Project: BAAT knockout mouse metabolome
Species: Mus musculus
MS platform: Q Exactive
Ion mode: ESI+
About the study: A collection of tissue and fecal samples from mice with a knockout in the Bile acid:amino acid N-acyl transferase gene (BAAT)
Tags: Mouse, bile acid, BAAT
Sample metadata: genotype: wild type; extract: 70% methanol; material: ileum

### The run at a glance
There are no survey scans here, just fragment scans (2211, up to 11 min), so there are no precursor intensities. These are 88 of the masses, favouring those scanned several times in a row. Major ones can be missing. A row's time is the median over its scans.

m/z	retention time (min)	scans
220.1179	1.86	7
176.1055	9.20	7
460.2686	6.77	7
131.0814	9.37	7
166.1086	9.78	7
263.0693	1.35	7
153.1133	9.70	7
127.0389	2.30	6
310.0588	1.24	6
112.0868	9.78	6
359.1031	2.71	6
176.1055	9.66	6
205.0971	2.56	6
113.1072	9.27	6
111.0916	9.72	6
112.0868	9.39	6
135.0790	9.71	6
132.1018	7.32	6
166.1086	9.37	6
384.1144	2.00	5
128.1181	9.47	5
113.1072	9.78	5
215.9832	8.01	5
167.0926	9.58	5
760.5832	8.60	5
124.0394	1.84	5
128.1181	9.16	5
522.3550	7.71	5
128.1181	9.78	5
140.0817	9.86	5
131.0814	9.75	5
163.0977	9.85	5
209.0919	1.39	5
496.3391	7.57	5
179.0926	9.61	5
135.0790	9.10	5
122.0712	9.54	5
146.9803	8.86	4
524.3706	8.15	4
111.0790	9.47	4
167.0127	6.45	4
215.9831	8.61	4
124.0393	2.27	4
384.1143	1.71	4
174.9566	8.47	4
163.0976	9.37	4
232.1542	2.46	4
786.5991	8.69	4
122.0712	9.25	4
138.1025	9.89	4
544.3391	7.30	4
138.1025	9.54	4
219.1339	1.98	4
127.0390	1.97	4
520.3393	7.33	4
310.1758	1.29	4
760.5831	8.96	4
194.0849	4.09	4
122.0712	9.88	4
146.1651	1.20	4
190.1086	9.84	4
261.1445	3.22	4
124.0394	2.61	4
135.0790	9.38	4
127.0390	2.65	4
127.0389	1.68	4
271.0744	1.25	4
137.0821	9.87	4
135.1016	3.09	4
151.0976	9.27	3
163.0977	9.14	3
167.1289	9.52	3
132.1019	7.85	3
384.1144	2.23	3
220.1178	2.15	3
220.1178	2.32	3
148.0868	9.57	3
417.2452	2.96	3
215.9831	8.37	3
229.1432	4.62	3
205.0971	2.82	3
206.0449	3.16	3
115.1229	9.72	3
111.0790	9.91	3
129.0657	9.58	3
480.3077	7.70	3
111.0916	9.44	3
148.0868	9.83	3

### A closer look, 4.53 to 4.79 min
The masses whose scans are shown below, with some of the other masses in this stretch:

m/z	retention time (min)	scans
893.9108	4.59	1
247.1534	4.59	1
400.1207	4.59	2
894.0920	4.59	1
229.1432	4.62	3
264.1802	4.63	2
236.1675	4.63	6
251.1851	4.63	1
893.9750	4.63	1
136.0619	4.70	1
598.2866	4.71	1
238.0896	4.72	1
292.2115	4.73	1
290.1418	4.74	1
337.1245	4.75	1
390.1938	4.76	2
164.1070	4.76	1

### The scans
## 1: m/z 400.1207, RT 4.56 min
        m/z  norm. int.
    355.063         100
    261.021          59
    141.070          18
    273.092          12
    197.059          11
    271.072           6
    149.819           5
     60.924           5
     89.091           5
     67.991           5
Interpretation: Best ion formula, uncertain: C21H22NO5S+.
Assigned peaks: 141.070 C11H9+; 197.059 C13H9O2+; 261.021 C13H9O4S+; 355.063 C19H15O5S+ loss of C2H7N

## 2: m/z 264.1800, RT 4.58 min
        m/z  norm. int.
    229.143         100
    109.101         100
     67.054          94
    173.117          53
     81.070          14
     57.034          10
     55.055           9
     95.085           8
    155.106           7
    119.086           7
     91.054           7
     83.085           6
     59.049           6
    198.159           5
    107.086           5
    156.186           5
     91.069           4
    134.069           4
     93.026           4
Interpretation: Tentatively the lipid MG 9:1;O (C12H22O5, [M+NH4]+).
Assigned peaks: 55.055 C4H7+; 57.034 C3H5O+; 59.049 C3H7O+; 67.054 C5H7+; 81.070 C6H9+; 83.085 C6H11+; 91.054 C7H7+; 95.085 C7H11+; 107.086 C8H11+; 109.101 C8H13+; 119.086 C9H11+; 155.106 C9H15O2+; 173.117 C9H17O3+ loss of C3H9NO2; 229.143 C12H21O4+ loss of H2O + NH3

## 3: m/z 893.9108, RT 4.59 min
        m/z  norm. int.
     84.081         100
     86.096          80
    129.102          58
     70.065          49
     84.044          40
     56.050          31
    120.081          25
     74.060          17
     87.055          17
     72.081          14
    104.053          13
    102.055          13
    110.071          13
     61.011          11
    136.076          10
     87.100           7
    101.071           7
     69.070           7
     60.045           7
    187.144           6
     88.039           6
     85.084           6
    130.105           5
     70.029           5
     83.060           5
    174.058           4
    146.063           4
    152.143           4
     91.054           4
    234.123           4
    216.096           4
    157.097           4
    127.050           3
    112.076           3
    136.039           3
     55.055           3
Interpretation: Low-mass fragments fit 136.076 C8H10NO+, 129.102 C6H13N2O+, 120.081 C8H10N+, 110.071 C5H8N3+, 102.055 C4H8NO2+, 101.071 C4H9N2O+, 88.039 C3H6NO2+, 87.055 C3H7N2O+, 86.096 C5H12N+, 84.081 C5H10N+, 84.044 C4H6NO+, 74.060 C3H8NO+, 72.081 C4H10N+, 70.065 C4H8N+, 70.029 C3H4NO+, 69.070 C5H9+, 60.045 C2H6NO+, 56.050 C3H6N+. Possible markers: 120.081 (phenylalanine immonium), 86.096 (leucine or isoleucine immonium), 84.081 (lysine or pipecolate immonium). No formula scored well. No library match.

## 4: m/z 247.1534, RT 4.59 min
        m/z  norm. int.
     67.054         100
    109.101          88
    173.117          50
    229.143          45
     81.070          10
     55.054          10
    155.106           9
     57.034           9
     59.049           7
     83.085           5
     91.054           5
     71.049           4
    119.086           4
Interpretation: Appears at about the same time as scan 2, and together they fit one molecule, C12H22O5, as [M+NH4]+ there and [M+H]+ here. Tentatively the lipid MG 9:1;O (C12H22O5, [M+H]+).
Assigned peaks: 55.054 C4H7+; 57.034 C3H5O+; 59.049 C3H7O+; 67.054 C5H7+; 71.049 C4H7O+; 81.070 C6H9+; 83.085 C6H11+; 91.054 C7H7+; 109.101 C8H13+; 119.086 C9H11+; 155.106 C9H15O2+ loss of C3H8O3; 173.117 C9H17O3+ loss of C3H6O2; 229.143 C12H21O4+ loss of H2O

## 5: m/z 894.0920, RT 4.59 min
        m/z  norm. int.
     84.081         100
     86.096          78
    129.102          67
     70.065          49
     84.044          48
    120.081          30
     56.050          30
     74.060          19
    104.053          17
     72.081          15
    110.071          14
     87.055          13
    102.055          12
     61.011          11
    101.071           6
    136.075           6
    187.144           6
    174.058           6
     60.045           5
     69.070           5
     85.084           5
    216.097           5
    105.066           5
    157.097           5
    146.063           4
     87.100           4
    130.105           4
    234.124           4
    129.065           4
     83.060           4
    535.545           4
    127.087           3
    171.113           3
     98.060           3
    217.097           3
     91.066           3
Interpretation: Low-mass fragments fit 136.075 C8H10NO+, 129.102 C6H13N2O+, 120.081 C8H10N+, 110.071 C5H8N3+, 102.055 C4H8NO2+, 101.071 C4H9N2O+, 87.055 C3H7N2O+, 86.096 C5H12N+, 84.081 C5H10N+, 84.044 C4H6NO+, 74.060 C3H8NO+, 72.081 C4H10N+, 70.065 C4H8N+, 69.070 C5H9+, 60.045 C2H6NO+, 56.050 C3H6N+. Possible markers: 120.081 (phenylalanine immonium), 86.096 (leucine or isoleucine immonium), 84.081 (lysine or pipecolate immonium). No formula scored well. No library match.

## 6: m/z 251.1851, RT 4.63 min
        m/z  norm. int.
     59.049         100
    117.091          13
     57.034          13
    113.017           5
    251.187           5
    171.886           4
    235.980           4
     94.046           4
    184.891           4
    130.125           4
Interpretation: [M+H]+ of C12H26O5; a weak lead is Tetrapropylene glycol, CC(O)COC(C)COC(C)COC(C)CO or something close to it. Class: Organooxygen compounds.
Assigned peaks: 57.034 C3H5O+; 59.049 C3H7O+; 117.091 C6H13O2+; 251.187 C12H27O5+ (precursor)
Chance of each structure for C12H26O5 [M+H]+: 32% Tetrapropylene glycol, CC(O)COC(C)COC(C)COC(C)CO; 7% CC(O)COCC(C)OC(C)COCC(C)O; 6% 1-[2-[2-(2-hydroxypropoxy)propoxy]propoxy]propan-2-ol, CC(O)COCC(C)OCC(C)OCC(C)O; 4% 3-[3-[3-(3-hydroxypropoxy)propoxy]propoxy]propan-1-ol, OCCCOCCCOCCCOCCCO; 51% none of these

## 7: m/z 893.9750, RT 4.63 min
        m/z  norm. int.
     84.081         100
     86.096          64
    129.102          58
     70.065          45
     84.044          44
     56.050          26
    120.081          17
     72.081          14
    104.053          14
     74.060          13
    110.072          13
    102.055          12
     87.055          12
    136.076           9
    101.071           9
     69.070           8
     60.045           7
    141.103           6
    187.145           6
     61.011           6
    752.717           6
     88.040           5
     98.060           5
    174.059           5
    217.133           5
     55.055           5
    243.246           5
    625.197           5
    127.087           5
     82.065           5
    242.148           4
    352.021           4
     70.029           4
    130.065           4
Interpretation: Low-mass fragments fit 141.103 C7H13N2O+, 136.076 C8H10NO+, 129.102 C6H13N2O+, 120.081 C8H10N+, 102.055 C4H8NO2+, 101.071 C4H9N2O+, 98.060 C5H8NO+, 88.040 C3H6NO2+, 87.055 C3H7N2O+, 86.096 C5H12N+, 84.081 C5H10N+, 84.044 C4H6NO+, 74.060 C3H8NO+, 72.081 C4H10N+, 70.065 C4H8N+, 69.070 C5H9+, 60.045 C2H6NO+, 56.050 C3H6N+, 55.055 C4H7+. Possible markers: 120.081 (phenylalanine immonium), 86.096 (leucine or isoleucine immonium), 84.081 (lysine or pipecolate immonium). No formula scored well. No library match.

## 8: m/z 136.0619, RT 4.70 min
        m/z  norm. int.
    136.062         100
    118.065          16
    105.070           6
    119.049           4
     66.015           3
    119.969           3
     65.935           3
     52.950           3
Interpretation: Best ion formula, uncertain: C5H6N5+.

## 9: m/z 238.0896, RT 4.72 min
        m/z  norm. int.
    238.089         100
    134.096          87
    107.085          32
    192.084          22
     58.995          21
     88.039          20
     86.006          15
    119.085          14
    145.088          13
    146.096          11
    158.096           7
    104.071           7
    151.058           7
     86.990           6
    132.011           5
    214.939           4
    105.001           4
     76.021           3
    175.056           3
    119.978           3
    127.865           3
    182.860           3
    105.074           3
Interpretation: [M+H]+ of C12H15NO2S; a weak lead is 2-(3,4-dimethylphenyl)-1,3-thiazolidine-4-carboxylic acid, Cc1ccc(C2NC(C(=O)O)CS2)cc1C or something close to it. Class: Carboxylic acids and derivatives.
Assigned peaks: 58.995 C2H3S+; 86.006 C3H4NS+; 86.990 C3H3OS+; 88.039 C3H6NO2+; 104.071 C4H10NO2+; 105.001 C3H5O2S+; 107.085 C8H11+; 119.085 C9H11+; 132.011 C4H6NO2S+; 134.096 C9H12N+; 145.088 C10H11N+•; 146.096 C10H12N+ loss of C2H4O2S; 151.058 C9H11S+ loss of C3H5NO2; 158.096 C11H12N+ loss of CH4O2S; 192.084 C11H14NS+ loss of CH2O2; 238.089 C12H16NO2S+ (precursor)

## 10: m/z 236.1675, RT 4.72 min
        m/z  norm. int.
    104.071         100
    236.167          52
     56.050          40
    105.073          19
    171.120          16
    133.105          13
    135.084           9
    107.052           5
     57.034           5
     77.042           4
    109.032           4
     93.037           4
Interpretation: Candidate ion formulas, none certain: C11H26NO2S+ 0.86. The first would be C11H25NO2S as [M+H]+. Assuming C11H26NO2S+: peaks explained: 171.120 C10H19S+, 135.084 C6H15OS+, 133.105 C7H17S+, 107.052 C4H11OS+, 104.071 C4H10NO2+, 57.034 C3H5O+, 56.050 C3H6N+. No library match.

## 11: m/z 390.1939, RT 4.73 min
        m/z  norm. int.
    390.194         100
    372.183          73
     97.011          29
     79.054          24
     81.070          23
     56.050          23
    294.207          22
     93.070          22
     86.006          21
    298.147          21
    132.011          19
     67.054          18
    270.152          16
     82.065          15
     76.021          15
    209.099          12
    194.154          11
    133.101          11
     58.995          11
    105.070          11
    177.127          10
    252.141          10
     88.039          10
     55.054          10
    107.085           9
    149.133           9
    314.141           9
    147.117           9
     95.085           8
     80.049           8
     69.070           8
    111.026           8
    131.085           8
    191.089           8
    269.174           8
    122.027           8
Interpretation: Best ion formula, uncertain: C18H32NO6S+. This scan alone may not settle the call.
Assigned peaks: 55.054 C4H7+; 56.050 C3H6N+; 58.995 C2H3S+; 67.054 C5H7+; 69.070 C5H9+; 76.021 C2H6NS+; 79.054 C6H7+; 80.049 C5H6N+; 81.070 C6H9+; 82.065 C5H8N+; 86.006 C3H4NS+; 88.039 C3H6NO2+; 93.070 C7H9+; 95.085 C7H11+; 97.011 C5H5S+; 105.070 C8H9+; 107.085 C8H11+; 111.026 C6H7S+; 122.027 C3H8NO2S+; 131.085 C10H11+; 132.011 C4H6NO2S+; 133.101 C10H13+; 147.117 C11H15+; 149.133 C11H17+; 177.127 C12H17O+; 191.089 C12H15S+; 194.154 C12H20NO+; 209.099 C12H17OS+; 252.141 C14H22NOS+; 269.174 C15H25O4+; 270.152 C14H24NO2S+; 294.207 C17H28NO3+ loss of CH4O3S; 298.147 C15H24NO3S+ loss of C3H8O3; 314.141 C15H24NO4S+ loss of C3H8O2; 372.183 C18H30NO5S+ loss of H2O; 390.194 C18H32NO6S+ (precursor)

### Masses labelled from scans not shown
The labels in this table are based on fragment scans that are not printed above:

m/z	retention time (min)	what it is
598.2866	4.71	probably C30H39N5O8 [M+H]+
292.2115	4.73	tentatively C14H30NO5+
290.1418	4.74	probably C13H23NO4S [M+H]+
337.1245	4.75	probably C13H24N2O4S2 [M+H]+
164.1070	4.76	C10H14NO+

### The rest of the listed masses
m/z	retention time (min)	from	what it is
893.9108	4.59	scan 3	unknown
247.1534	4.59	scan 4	tentatively MG 9:1;O, C12H22O5 [M+H]+
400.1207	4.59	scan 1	tentatively C21H22NO5S+
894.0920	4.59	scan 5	unknown
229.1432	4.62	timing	probably [M+H-H2O]+ of the molecule that gives 247.1534 (tentatively MG 9:1;O)
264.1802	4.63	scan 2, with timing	probably [M+NH4]+ of the molecule that gives 247.1534 (tentatively MG 9:1;O)
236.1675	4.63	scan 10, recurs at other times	unknown (perhaps background, or a peak's tail)
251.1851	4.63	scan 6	tentatively Tetrapropylene glycol or an isomer, C12H26O5 [M+H]+, usually a lab contaminant
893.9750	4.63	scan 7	unknown
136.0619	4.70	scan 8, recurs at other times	tentatively C5H6N5+ (perhaps background, or a peak's tail)
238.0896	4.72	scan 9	tentatively 2-(3,4-dimethylphenyl)-1,3-thiazolidine-4-carboxylic acid or an isomer, C12H15NO2S [M+H]+
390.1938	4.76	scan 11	tentatively C18H32NO6S+

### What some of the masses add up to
- At 4.59 min, 3 masses probably come from one molecule, tentatively MG 9:1;O (C12H22O5): 247.1534 [M+H]+, 264.1802 [M+NH4]+ and 229.1432 [M+H-H2O]+.